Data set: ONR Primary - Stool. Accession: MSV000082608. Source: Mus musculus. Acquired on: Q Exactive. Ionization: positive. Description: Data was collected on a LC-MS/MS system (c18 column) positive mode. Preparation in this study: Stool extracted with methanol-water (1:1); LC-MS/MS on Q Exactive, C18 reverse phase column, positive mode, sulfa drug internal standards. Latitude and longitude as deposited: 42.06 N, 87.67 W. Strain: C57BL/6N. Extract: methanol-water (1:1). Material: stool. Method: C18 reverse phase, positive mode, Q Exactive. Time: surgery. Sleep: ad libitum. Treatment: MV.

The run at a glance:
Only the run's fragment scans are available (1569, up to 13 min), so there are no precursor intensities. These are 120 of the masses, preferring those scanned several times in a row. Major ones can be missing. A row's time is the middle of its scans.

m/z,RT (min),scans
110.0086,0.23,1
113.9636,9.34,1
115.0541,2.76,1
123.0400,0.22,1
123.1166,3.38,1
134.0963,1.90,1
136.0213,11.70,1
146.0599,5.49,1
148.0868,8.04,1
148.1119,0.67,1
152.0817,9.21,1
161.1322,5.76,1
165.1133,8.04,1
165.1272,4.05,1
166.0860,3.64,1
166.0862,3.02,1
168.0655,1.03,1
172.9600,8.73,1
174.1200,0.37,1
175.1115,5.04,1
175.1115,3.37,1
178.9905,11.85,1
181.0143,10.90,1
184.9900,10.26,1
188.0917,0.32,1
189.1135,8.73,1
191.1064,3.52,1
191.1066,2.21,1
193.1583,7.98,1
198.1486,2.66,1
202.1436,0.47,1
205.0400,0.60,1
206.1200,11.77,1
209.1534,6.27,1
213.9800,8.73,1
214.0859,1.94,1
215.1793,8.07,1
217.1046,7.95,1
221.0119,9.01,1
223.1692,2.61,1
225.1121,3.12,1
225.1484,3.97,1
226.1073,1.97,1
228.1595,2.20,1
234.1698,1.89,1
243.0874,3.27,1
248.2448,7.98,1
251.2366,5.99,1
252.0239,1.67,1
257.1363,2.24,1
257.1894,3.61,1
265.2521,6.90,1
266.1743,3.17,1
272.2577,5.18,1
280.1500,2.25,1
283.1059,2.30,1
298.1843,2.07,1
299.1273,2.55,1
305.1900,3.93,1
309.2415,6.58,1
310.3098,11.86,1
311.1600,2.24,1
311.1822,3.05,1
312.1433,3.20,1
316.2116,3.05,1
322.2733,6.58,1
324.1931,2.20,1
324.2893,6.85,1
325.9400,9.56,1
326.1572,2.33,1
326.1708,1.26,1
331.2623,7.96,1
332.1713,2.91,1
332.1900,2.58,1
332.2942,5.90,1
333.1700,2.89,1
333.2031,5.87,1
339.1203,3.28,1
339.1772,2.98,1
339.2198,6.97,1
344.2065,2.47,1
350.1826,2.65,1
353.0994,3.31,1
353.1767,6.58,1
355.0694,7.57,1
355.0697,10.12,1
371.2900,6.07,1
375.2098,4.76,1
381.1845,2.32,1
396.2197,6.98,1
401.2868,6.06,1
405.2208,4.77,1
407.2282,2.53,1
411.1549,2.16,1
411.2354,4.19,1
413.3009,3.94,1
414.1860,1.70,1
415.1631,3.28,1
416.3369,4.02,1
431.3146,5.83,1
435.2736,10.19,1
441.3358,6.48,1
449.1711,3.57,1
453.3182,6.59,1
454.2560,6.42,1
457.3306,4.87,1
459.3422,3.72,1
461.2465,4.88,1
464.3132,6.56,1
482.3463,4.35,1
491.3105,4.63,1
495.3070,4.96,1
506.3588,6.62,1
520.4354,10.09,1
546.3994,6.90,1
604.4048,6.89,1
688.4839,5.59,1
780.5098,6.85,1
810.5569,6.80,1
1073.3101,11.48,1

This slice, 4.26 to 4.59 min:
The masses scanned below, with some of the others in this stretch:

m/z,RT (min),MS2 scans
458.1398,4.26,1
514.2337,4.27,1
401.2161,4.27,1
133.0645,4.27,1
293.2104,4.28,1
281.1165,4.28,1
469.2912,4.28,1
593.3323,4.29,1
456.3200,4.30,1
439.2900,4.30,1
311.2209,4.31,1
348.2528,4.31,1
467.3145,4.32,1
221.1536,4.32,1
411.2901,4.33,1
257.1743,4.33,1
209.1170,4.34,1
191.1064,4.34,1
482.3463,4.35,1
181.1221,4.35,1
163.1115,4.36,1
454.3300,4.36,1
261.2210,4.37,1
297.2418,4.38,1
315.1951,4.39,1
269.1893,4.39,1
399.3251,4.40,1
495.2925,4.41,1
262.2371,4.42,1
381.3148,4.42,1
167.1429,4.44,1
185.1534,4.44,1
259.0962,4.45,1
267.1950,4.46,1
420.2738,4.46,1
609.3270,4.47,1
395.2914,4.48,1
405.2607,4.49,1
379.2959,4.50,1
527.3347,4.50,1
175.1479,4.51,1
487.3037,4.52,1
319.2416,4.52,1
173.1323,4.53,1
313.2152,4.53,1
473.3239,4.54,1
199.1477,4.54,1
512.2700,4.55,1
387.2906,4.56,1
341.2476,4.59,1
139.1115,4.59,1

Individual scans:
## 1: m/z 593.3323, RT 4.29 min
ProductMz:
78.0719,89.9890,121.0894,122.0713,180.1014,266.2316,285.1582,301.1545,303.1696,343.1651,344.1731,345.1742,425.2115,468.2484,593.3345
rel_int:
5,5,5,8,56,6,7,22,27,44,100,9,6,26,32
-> Tentatively Urobilinogen, CCC1=C(C)C(Cc2[nH]c(Cc3[nH]c(CC4NC(=O)C(C)=C4CC)c(C)c3CCC(=O)O)c(CCC(=O)O)c2C)NC1=O (C33H44N4O6, [M+H]+). Likely class: Tetrapyrroles and derivatives.
Chance of each structure for C33H44N4O6 [M+H]+:
Urobilinogen, CCC1=C(C)C(Cc2[nH]c(Cc3[nH]c(CC4NC(=O)C(C)=C4CC)c(C)c3CCC(=O)O)c(CCC(=O)O)c2C)NC1=O, p=59%
CCC=C(C)C(Cc1[nH]c(C=C2N=C(CC3NC(=O)C(C)=C3CC)C(C)=C2CCC(=O)O)c(CCC(=O)O)c1C)NC=O, p=5%
none of these, p=36%
Peaks:
122.0713 = C6H8N3+
180.1014 = C10H14NO2+
285.1582 = C17H21N2O2+
301.1545 = C17H21N2O3+
303.1696 = C17H23N2O3+
343.1651 = C19H23N2O4+
344.1731 = C19H24N2O4+•
468.2484 = C26H34N3O5+ (C7H11NO lost)
593.3345 = precursor

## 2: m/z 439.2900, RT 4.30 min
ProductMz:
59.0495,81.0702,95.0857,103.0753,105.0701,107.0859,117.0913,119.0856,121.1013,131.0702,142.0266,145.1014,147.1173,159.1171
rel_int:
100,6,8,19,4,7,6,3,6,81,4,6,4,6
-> C21H43O9+; most likely C21H42O9 as [M+H]+. No structure assigned. Likely class: Organooxygen compounds.
Chance of each structure for C21H42O9 [M+H]+:
CC(O)COC(C)COC(C)COC(C)COC(C)COC(C)COC(C)C(=O)O (in silico), p=17%
CC(O)COC(C)COC(C)COC(C)COC(C)COC(C)COCCC(=O)O, p=8%
none of these, p=75%
Peaks:
59.0495 = C3H7O+
81.0702 = C6H9+
95.0857 = C7H11+
103.0753 = C5H11O2+
107.0859 = C8H11+
117.0913 = C6H13O2+
121.1013 = C9H13+
131.0702 = C6H11O3+
145.1014 = C11H13+
159.1171 = C12H15+

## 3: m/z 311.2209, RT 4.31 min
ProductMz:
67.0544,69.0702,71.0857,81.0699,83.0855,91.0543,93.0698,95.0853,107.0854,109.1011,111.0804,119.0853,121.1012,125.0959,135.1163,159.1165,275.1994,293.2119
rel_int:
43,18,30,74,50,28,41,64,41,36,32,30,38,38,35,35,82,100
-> The ion is C18H31O4+.
Peaks:
67.0544 = C5H7+
69.0702 = C5H9+
71.0857 = C5H11+
81.0699 = C6H9+
83.0855 = C6H11+
91.0543 = C7H7+
93.0698 = C7H9+
95.0853 = C7H11+
107.0854 = C8H11+
109.1011 = C8H13+
111.0804 = C7H11O+
119.0853 = C9H11+ (C9H20O4 lost)
121.1012 = C9H13+ (C9H18O4 lost)
125.0959 = C8H13O+ (C10H18O3 lost)
135.1163 = C10H15+ (C8H16O4 lost)
159.1165 = C12H15+
275.1994 = C18H27O2+ (2 H2O lost)
293.2119 = C18H29O3+ (H2O lost)

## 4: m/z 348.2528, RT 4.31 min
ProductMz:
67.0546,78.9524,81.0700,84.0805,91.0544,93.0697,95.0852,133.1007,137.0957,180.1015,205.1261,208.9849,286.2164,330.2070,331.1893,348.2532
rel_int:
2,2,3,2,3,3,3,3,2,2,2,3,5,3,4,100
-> The ion is C21H34NO3+.
Peaks:
67.0546 = C5H7+
81.0700 = C6H9+
84.0805 = C5H10N+
91.0544 = C7H7+
93.0697 = C7H9+
95.0852 = C7H11+
133.1007 = C10H13+
137.0957 = C9H13O+
180.1015 = C10H14NO2+ (C11H20O lost)
286.2164 = C19H28NO+ (C2H6O2 lost)
348.2532 = precursor

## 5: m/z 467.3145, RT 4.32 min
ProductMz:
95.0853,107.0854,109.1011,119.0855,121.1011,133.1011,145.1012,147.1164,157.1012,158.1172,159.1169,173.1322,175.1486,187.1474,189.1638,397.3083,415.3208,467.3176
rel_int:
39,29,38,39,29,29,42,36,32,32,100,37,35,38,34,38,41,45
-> Fragments with one fitting formula: 173.1322 C13H17+, 159.1169 C12H15+, 157.1012 C12H13+, 147.1164 C11H15+, 145.1012 C11H13+, 133.1011 C10H13+, 121.1011 C9H13+, 119.0855 C9H11+, 109.1011 C8H13+, 107.0854 C8H11+, 95.0853 C7H11+.

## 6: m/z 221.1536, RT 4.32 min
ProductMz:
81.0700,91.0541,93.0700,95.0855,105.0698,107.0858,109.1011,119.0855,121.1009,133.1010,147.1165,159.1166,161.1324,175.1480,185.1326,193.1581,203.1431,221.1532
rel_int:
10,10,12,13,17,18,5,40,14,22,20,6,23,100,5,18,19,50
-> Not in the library, but it fragments like 2-[(2R,8S,8aR)-8,8a-dimethyl-2,3,5,6,7,8-hexahydro-1H-naphthalen-2-yl]prop-2-enoic acid (C=C(C(=O)O)C1CC=C2CCCC(C)C2(C)C1) offset by -14.0157 = -CH2. Ion C14H21O2+, neutral C14H20O2. Reads as one CH2 fewer (demethylated form or lower homolog). The formula is firmer than the structure.
Peaks:
81.0700 = C6H9+ (C8H12O2 lost)
91.0541 = C7H7+ (C7H14O2 lost)
93.0700 = C7H9+ (C7H12O2 lost)
95.0855 = C7H11+ (C7H10O2 lost)
105.0698 = C8H9+ (C6H12O2 lost)
107.0858 = C8H11+ (C6H10O2 lost)
109.1011 = C8H13+ (C6H8O2 lost)
119.0855 = C9H11+ (C5H10O2 lost)
121.1009 = C9H13+ (C5H8O2 lost)
133.1010 = C10H13+ (C4H8O2 lost)
147.1165 = C11H15+ (C3H6O2 lost)
159.1166 = C12H15+ (C2H6O2 lost)
161.1324 = C12H17+ (C2H4O2 lost)
175.1480 = C13H19+ (CH2O2 lost)
185.1326 = C14H17+ (2 H2O lost)
193.1581 = C13H21O+ (CO lost)
203.1431 = C14H19O+ (H2O lost)
221.1532 = precursor

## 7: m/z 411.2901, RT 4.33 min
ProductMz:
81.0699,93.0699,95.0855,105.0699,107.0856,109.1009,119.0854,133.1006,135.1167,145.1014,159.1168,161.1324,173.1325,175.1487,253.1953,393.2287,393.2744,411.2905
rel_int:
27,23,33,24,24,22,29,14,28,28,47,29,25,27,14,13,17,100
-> The ion is C27H39O3+.
Peaks:
81.0699 = C6H9+
93.0699 = C7H9+
95.0855 = C7H11+
105.0699 = C8H9+
107.0856 = C8H11+
109.1009 = C8H13+
119.0854 = C9H11+
133.1006 = C10H13+
135.1167 = C10H15+
145.1014 = C11H13+
159.1168 = C12H15+
161.1324 = C12H17+
173.1325 = C13H17+
175.1487 = C13H19+
253.1953 = C19H25+ (C8H14O3 lost)
411.2905 = precursor

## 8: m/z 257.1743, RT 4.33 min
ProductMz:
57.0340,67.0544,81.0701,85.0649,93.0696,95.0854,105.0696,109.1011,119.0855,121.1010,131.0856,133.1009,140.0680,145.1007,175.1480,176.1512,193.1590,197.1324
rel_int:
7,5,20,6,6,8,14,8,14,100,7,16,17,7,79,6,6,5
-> C14H25O4+; most likely C14H24O4 as [M+H]+. No structure assigned.
Peaks:
57.0340 = C3H5O+
67.0544 = C5H7+ (C9H18O4 lost)
81.0701 = C6H9+ (C8H16O4 lost)
85.0649 = C5H9O+ (C9H16O3 lost)
93.0696 = C7H9+ (C7H16O4 lost)
95.0854 = C7H11+ (C7H14O4 lost)
105.0696 = C8H9+
109.1011 = C8H13+ (C6H12O4 lost)
119.0855 = C9H11+
121.1010 = C9H13+ (C5H12O4 lost)
131.0856 = C10H11+
133.1009 = C10H13+
145.1007 = C11H13+
175.1480 = C13H19+
193.1590 = C13H21O+ (CH2O2 + H2O lost)

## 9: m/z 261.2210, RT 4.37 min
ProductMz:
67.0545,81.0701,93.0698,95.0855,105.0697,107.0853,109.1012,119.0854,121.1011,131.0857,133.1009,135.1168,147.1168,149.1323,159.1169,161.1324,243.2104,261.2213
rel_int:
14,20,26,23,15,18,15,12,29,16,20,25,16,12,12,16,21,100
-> The ion is C18H29O+. Likely class: Fatty Acyls.
Peaks:
67.0545 = C5H7+ (C13H22O lost)
81.0701 = C6H9+ (C12H20O lost)
93.0698 = C7H9+ (C11H20O lost)
95.0855 = C7H11+ (C11H18O lost)
105.0697 = C8H9+ (C10H20O lost)
107.0853 = C8H11+ (C10H18O lost)
109.1012 = C8H13+ (C10H16O lost)
119.0854 = C9H11+ (C9H18O lost)
121.1011 = C9H13+ (C9H16O lost)
131.0857 = C10H11+ (C8H18O lost)
133.1009 = C10H13+ (C8H16O lost)
135.1168 = C10H15+ (C8H14O lost)
147.1168 = C11H15+ (C7H14O lost)
149.1323 = C11H17+ (C7H12O lost)
159.1169 = C12H15+ (C6H14O lost)
161.1324 = C12H17+ (C6H12O lost)
243.2104 = C18H27+ (H2O lost)
261.2213 = precursor

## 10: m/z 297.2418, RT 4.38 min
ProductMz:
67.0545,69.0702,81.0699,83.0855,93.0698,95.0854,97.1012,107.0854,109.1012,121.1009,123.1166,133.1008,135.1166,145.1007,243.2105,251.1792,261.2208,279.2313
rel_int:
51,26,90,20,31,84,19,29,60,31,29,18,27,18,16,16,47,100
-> A weak lead: FA 18:1;O2, C18H34O4, [M+H-H2O]+.
Peaks:
67.0545 = C5H7+
69.0702 = C5H9+
81.0699 = C6H9+
83.0855 = C6H11+
93.0698 = C7H9+
95.0854 = C7H11+
97.1012 = C7H13+
107.0854 = C8H11+ (C10H22O3 lost)
109.1012 = C8H13+ (C10H20O3 lost)
121.1009 = C9H13+ (C9H20O3 lost)
123.1166 = C9H15+ (C9H18O3 lost)
133.1008 = C10H13+
135.1166 = C10H15+ (C8H18O3 lost)
145.1007 = C11H13+
243.2105 = C18H27+ (3 H2O lost)
261.2208 = C18H29O+ (2 H2O lost)
279.2313 = C18H31O2+ (H2O lost)

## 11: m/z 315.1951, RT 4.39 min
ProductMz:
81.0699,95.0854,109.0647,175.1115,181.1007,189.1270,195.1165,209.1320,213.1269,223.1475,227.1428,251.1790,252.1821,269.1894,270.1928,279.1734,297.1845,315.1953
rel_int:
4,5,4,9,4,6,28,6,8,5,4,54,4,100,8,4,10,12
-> The ion is C20H27O3+. Likely class: Prenol lipids.
Peaks:
95.0854 = C7H11+
175.1115 = C12H15O+ (C8H12O2 lost)
181.1007 = C14H13+ (C6H14O3 lost)
189.1270 = C13H17O+ (C7H10O2 lost)
195.1165 = C15H15+ (C5H12O3 lost)
209.1320 = C16H17+ (C4H10O3 lost)
213.1269 = C15H17O+ (C5H10O2 lost)
223.1475 = C17H19+ (C3H8O3 lost)
251.1790 = C19H23+ (CH2O2 + H2O lost)
269.1894 = C19H25O+ (CH2O2 lost)
297.1845 = C20H25O2+ (H2O lost)
315.1953 = precursor

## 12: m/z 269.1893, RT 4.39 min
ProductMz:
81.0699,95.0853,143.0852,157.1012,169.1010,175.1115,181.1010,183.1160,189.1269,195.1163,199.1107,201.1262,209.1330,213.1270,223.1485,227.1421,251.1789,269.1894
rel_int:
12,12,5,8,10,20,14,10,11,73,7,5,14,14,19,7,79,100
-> The ion is C19H25O+.
Peaks:
81.0699 = C6H9+ (C13H16O lost)
95.0853 = C7H11+ (C12H14O lost)
143.0852 = C11H11+ (C8H14O lost)
157.1012 = C12H13+ (C7H12O lost)
169.1010 = C13H13+ (C6H12O lost)
175.1115 = C12H15O+ (C7H10 lost)
181.1010 = C14H13+ (C5H12O lost)
183.1160 = C14H15+ (C5H10O lost)
189.1269 = C13H17O+ (C6H8 lost)
195.1163 = C15H15+ (C4H10O lost)
199.1107 = C14H15O+ (C5H10 lost)
201.1262 = C14H17O+ (C5H8 lost)
209.1330 = C16H17+ (C3H8O lost)
213.1270 = C15H17O+ (C4H8 lost)
223.1485 = C17H19+ (C2H6O lost)
227.1421 = C16H19O+ (C3H6 lost)
251.1789 = C19H23+ (H2O lost)
269.1894 = precursor

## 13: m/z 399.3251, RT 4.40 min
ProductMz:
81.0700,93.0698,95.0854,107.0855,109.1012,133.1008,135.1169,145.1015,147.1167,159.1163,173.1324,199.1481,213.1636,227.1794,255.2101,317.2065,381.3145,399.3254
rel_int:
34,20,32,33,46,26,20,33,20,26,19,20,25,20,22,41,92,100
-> The ion is C27H43O2+. Likely class: Steroids and steroid derivatives.
Peaks:
81.0700 = C6H9+
93.0698 = C7H9+
95.0854 = C7H11+
107.0855 = C8H11+
109.1012 = C8H13+
133.1008 = C10H13+
135.1169 = C10H15+
145.1015 = C11H13+
147.1167 = C11H15+
159.1163 = C12H15+
173.1324 = C13H17+
199.1481 = C15H19+
213.1636 = C16H21+ (C11H22O2 lost)
227.1794 = C17H23+ (C10H20O2 lost)
255.2101 = C19H27+ (C8H16O2 lost)
381.3145 = C27H41O+ (H2O lost)
399.3254 = precursor

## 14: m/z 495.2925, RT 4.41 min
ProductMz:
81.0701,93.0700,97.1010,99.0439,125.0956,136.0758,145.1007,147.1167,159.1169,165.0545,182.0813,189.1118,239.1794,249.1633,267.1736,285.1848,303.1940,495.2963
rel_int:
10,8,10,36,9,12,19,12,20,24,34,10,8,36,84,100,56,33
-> Ion formula probably C27H43O8+. This scan alone may not settle the call.
Peaks:
81.0701 = C6H9+
93.0700 = C7H9+
97.1010 = C7H13+
99.0439 = C5H7O2+
125.0956 = C8H13O+
145.1007 = C11H13+
147.1167 = C11H15+
159.1169 = C12H15+
165.0545 = C9H9O3+
189.1118 = C9H17O4+
239.1794 = C18H23+
249.1633 = C19H21+
267.1736 = C19H23O+
285.1848 = C19H25O2+
303.1940 = C19H27O3+ (C8H16O5 lost)
495.2963 = precursor

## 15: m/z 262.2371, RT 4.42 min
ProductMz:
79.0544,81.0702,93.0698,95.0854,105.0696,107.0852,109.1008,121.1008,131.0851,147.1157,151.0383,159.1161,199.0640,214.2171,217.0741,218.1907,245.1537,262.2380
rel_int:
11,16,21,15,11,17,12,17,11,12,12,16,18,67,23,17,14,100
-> Ion formula probably C14H32NO3+. This scan alone may not settle the call.
Peaks:
79.0544 = C6H7+
81.0702 = C6H9+
93.0698 = C7H9+
95.0854 = C7H11+
105.0696 = C8H9+
107.0852 = C8H11+
109.1008 = C8H13+
121.1008 = C9H13+
214.2171 = C13H28NO+ (CH4O2 lost)
262.2380 = precursor

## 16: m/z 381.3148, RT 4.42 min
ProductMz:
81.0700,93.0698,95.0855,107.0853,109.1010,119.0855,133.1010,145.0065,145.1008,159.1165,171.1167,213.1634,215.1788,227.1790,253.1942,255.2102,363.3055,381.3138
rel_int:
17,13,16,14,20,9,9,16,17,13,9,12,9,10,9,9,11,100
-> The ion is C27H41O+. Likely class: Steroids and steroid derivatives.
Peaks:
81.0700 = C6H9+
93.0698 = C7H9+
95.0855 = C7H11+
107.0853 = C8H11+
109.1010 = C8H13+
119.0855 = C9H11+
133.1010 = C10H13+
145.1008 = C11H13+
159.1165 = C12H15+
171.1167 = C13H15+
213.1634 = C16H21+ (C11H20O lost)
215.1788 = C16H23+ (C11H18O lost)
227.1790 = C17H23+ (C10H18O lost)
253.1942 = C19H25+ (C8H16O lost)
255.2102 = C19H27+ (C8H14O lost)
363.3055 = C27H39+ (H2O lost)
381.3138 = precursor

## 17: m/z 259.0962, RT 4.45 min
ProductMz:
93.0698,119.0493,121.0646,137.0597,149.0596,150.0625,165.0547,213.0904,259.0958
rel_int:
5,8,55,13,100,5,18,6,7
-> The ion is C15H15O4+. Likely class: Stilbenes.
Peaks:
93.0698 = C7H9+ (C8H6O4 lost)
119.0493 = C8H7O+ (C7H8O3 lost)
121.0646 = C8H9O+ (C7H6O3 lost)
137.0597 = C8H9O2+ (C7H6O2 lost)
149.0596 = C9H9O2+ (C6H6O2 lost)
165.0547 = C9H9O3+ (C6H6O lost)
213.0904 = C14H13O2+ (CH2O2 lost)
259.0958 = precursor

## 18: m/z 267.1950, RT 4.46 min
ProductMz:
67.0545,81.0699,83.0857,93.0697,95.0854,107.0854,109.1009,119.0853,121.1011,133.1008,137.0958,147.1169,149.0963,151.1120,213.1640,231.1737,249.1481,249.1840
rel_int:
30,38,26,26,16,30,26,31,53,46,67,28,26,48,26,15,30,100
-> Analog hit: FA 18:2;O3 | [M+H-2H2O]+ | delta -26.0157 | -C2H2. That gives C16H27O3+. The formula is firmer than the structure.
Peaks:
67.0545 = C5H7+
81.0699 = C6H9+ (C10H18O3 lost)
83.0857 = C6H11+ (C10H16O3 lost)
93.0697 = C7H9+ (C9H18O3 lost)
95.0854 = C7H11+ (C9H16O3 lost)
107.0854 = C8H11+ (C8H16O3 lost)
109.1009 = C8H13+ (C8H14O3 lost)
119.0853 = C9H11+ (C7H16O3 lost)
121.1011 = C9H13+ (C7H14O3 lost)
133.1008 = C10H13+ (C6H14O3 lost)
137.0958 = C9H13O+ (C7H14O2 lost)
147.1169 = C11H15+ (C5H12O3 lost)
149.0963 = C10H13O+ (C6H14O2 lost)
151.1120 = C10H15O+ (C6H12O2 lost)
213.1640 = C16H21+ (3 H2O lost)
231.1737 = C16H23O+ (2 H2O lost)
249.1840 = C16H25O2+ (H2O lost)

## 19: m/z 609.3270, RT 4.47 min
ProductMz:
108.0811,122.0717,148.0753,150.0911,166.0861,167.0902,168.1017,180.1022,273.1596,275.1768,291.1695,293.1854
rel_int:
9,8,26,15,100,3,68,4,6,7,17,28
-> The ion is C33H45N4O7+. Likely class: Tetrapyrroles and derivatives.
Peaks:
108.0811 = C7H10N+
122.0717 = C6H8N3+
148.0753 = C9H10NO+
150.0911 = C9H12NO+
166.0861 = C9H12NO2+
168.1017 = C9H14NO2+
273.1596 = C16H21N2O2+
291.1695 = C16H23N2O3+
293.1854 = C16H25N2O3+

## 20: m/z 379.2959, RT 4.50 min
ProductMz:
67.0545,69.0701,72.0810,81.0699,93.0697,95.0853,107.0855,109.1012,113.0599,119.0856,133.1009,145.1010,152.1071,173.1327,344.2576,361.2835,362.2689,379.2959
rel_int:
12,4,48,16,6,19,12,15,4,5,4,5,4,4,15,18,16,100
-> C22H39N2O3+; most likely C22H38N2O3 as [M+H]+. No structure assigned.
Peaks:
67.0545 = C5H7+
69.0701 = C5H9+
72.0810 = C4H10N+
81.0699 = C6H9+
93.0697 = C7H9+
95.0853 = C7H11+
107.0855 = C8H11+
109.1012 = C8H13+
113.0599 = C6H9O2+
119.0856 = C9H11+
133.1009 = C10H13+
145.1010 = C11H13+
152.1071 = C9H14NO+
173.1327 = C13H17+
344.2576 = C22H34NO2+ (H2O + NH3 lost)
361.2835 = C22H37N2O2+ (H2O lost)
362.2689 = C22H36NO3+ (NH3 lost)
379.2959 = precursor

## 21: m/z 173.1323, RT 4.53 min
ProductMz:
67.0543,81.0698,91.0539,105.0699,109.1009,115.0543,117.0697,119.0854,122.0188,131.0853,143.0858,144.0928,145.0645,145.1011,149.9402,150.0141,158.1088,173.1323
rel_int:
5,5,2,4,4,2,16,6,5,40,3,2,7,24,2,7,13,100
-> The ion is C13H17+.
Chance of each structure:
4,6,7-trimethyl-1,2,3,4-tetrahydronaphthalen-1-ol, Cc1cc2c(cc1C)C(O)CCC2C as [M+H-H2O]+, p=5%
2,2,4,7-tetramethyl-1,3-dihydroinden-1-ol, Cc1ccc(C)c2c1CC(C)(C)C2O as [M+H-H2O]+, p=4%
1,1,6-Trimethyl-1,2-dihydronaphthalene, Cc1ccc2c(c1)C=CCC2(C)C as [M+H]+, p=3%
none of these, p=88%
Peaks:
67.0543 = C5H7+ (C8H10 lost)
81.0698 = C6H9+ (C7H8 lost)
91.0539 = C7H7+ (C6H10 lost)
105.0699 = C8H9+ (C5H8 lost)
109.1009 = C8H13+ (C5H4 lost)
115.0543 = C9H7+ (C4H10 lost)
117.0697 = C9H9+ (C4H8 lost)
119.0854 = C9H11+ (C4H6 lost)
131.0853 = C10H11+ (C3H6 lost)
143.0858 = C11H11+ (C2H6 lost)
145.1011 = C11H13+ (C2H4 lost)
158.1088 = C12H14+•
173.1323 = precursor

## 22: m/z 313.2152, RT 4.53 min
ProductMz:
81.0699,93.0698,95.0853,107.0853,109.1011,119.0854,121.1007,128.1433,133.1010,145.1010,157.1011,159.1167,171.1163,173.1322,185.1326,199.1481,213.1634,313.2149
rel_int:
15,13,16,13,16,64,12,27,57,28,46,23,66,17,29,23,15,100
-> Ion formula probably C21H29O2+.
Peaks:
81.0699 = C6H9+
93.0698 = C7H9+
95.0853 = C7H11+
107.0853 = C8H11+
109.1011 = C8H13+
119.0854 = C9H11+ (C12H18O2 lost)
121.1007 = C9H13+ (C12H16O2 lost)
133.1010 = C10H13+ (C11H16O2 lost)
145.1010 = C11H13+ (C10H16O2 lost)
157.1011 = C12H13+ (C9H16O2 lost)
159.1167 = C12H15+ (C9H14O2 lost)
171.1163 = C13H15+ (C8H14O2 lost)
173.1322 = C13H17+ (C8H12O2 lost)
185.1326 = C14H17+ (C7H12O2 lost)
199.1481 = C15H19+ (C6H10O2 lost)
213.1634 = C16H21+ (C5H8O2 lost)
313.2149 = precursor

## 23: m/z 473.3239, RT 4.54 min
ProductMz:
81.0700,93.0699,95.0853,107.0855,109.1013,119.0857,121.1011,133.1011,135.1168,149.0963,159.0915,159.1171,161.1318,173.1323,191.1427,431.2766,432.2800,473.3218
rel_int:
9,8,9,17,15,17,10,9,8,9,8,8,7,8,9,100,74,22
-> Ion formula probably C29H45O5+. This scan alone may not settle the call.

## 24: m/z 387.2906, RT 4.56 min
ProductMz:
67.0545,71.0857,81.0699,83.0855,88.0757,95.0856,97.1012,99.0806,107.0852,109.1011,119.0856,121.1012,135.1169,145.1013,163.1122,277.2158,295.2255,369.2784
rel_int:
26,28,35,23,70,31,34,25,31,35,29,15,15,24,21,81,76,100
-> The ion is C25H39O3+.
Peaks:
67.0545 = C5H7+
71.0857 = C5H11+
81.0699 = C6H9+
83.0855 = C6H11+
95.0856 = C7H11+
97.1012 = C7H13+
99.0806 = C6H11O+
107.0852 = C8H11+
109.1011 = C8H13+
119.0856 = C9H11+
121.1012 = C9H13+
135.1169 = C10H15+
145.1013 = C11H13+
163.1122 = C11H15O+
277.2158 = C18H29O2+ (C7H10O lost)
295.2255 = C18H31O3+ (C7H8 lost)
369.2784 = C25H37O2+ (H2O lost)

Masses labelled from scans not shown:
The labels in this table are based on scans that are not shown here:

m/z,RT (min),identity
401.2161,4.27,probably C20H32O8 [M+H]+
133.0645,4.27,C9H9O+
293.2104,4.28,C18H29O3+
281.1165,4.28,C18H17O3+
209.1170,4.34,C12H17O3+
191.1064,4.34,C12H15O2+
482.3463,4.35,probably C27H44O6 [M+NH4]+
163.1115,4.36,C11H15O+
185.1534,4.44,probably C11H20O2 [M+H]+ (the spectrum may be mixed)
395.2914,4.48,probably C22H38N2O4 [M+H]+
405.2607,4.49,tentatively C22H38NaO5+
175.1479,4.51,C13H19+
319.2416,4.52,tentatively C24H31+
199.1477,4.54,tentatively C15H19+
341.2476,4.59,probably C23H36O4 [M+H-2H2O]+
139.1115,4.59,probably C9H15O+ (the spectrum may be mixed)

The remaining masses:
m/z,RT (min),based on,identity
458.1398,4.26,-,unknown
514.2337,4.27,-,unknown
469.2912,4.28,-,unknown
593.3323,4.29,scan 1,"tentatively Urobilinogen, C33H44N4O6 [M+H]+"
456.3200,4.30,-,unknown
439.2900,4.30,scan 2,probably C21H42O9 [M+H]+
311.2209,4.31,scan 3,C18H31O4+
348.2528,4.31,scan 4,C21H34NO3+
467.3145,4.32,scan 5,unknown
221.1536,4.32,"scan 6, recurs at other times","C14H21O2+ (perhaps background, or a peak's tail)"
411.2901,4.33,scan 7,C27H39O3+
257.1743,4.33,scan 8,probably C14H24O4 [M+H]+
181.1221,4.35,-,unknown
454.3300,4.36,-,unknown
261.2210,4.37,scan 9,C18H29O+
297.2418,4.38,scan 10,"tentatively FA 18:1;O2, C18H34O4 [M+H-H2O]+"
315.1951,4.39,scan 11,C20H27O3+
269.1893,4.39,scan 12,C19H25O+
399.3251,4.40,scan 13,C27H43O2+
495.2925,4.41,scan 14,tentatively C27H43O8+
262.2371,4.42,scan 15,tentatively C14H32NO3+
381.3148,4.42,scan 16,C27H41O+
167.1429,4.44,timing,probably [M+H-H2O]+ of the molecule that gives 185.1534 (C11H20O2)
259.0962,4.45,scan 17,C15H15O4+
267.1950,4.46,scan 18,C16H27O3+
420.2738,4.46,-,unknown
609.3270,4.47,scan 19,C33H45N4O7+
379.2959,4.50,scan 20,probably C22H38N2O3 [M+H]+
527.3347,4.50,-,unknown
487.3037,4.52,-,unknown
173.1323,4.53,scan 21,C13H17+
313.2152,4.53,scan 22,tentatively C21H29O2+
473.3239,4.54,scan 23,tentatively C29H45O5+
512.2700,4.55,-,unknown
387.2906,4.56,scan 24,C25H39O3+

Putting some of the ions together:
- At 4.44 min, 2 masses probably come from one molecule, C11H20O2: 185.1534 [M+H]+ and 167.1429 [M+H-H2O]+.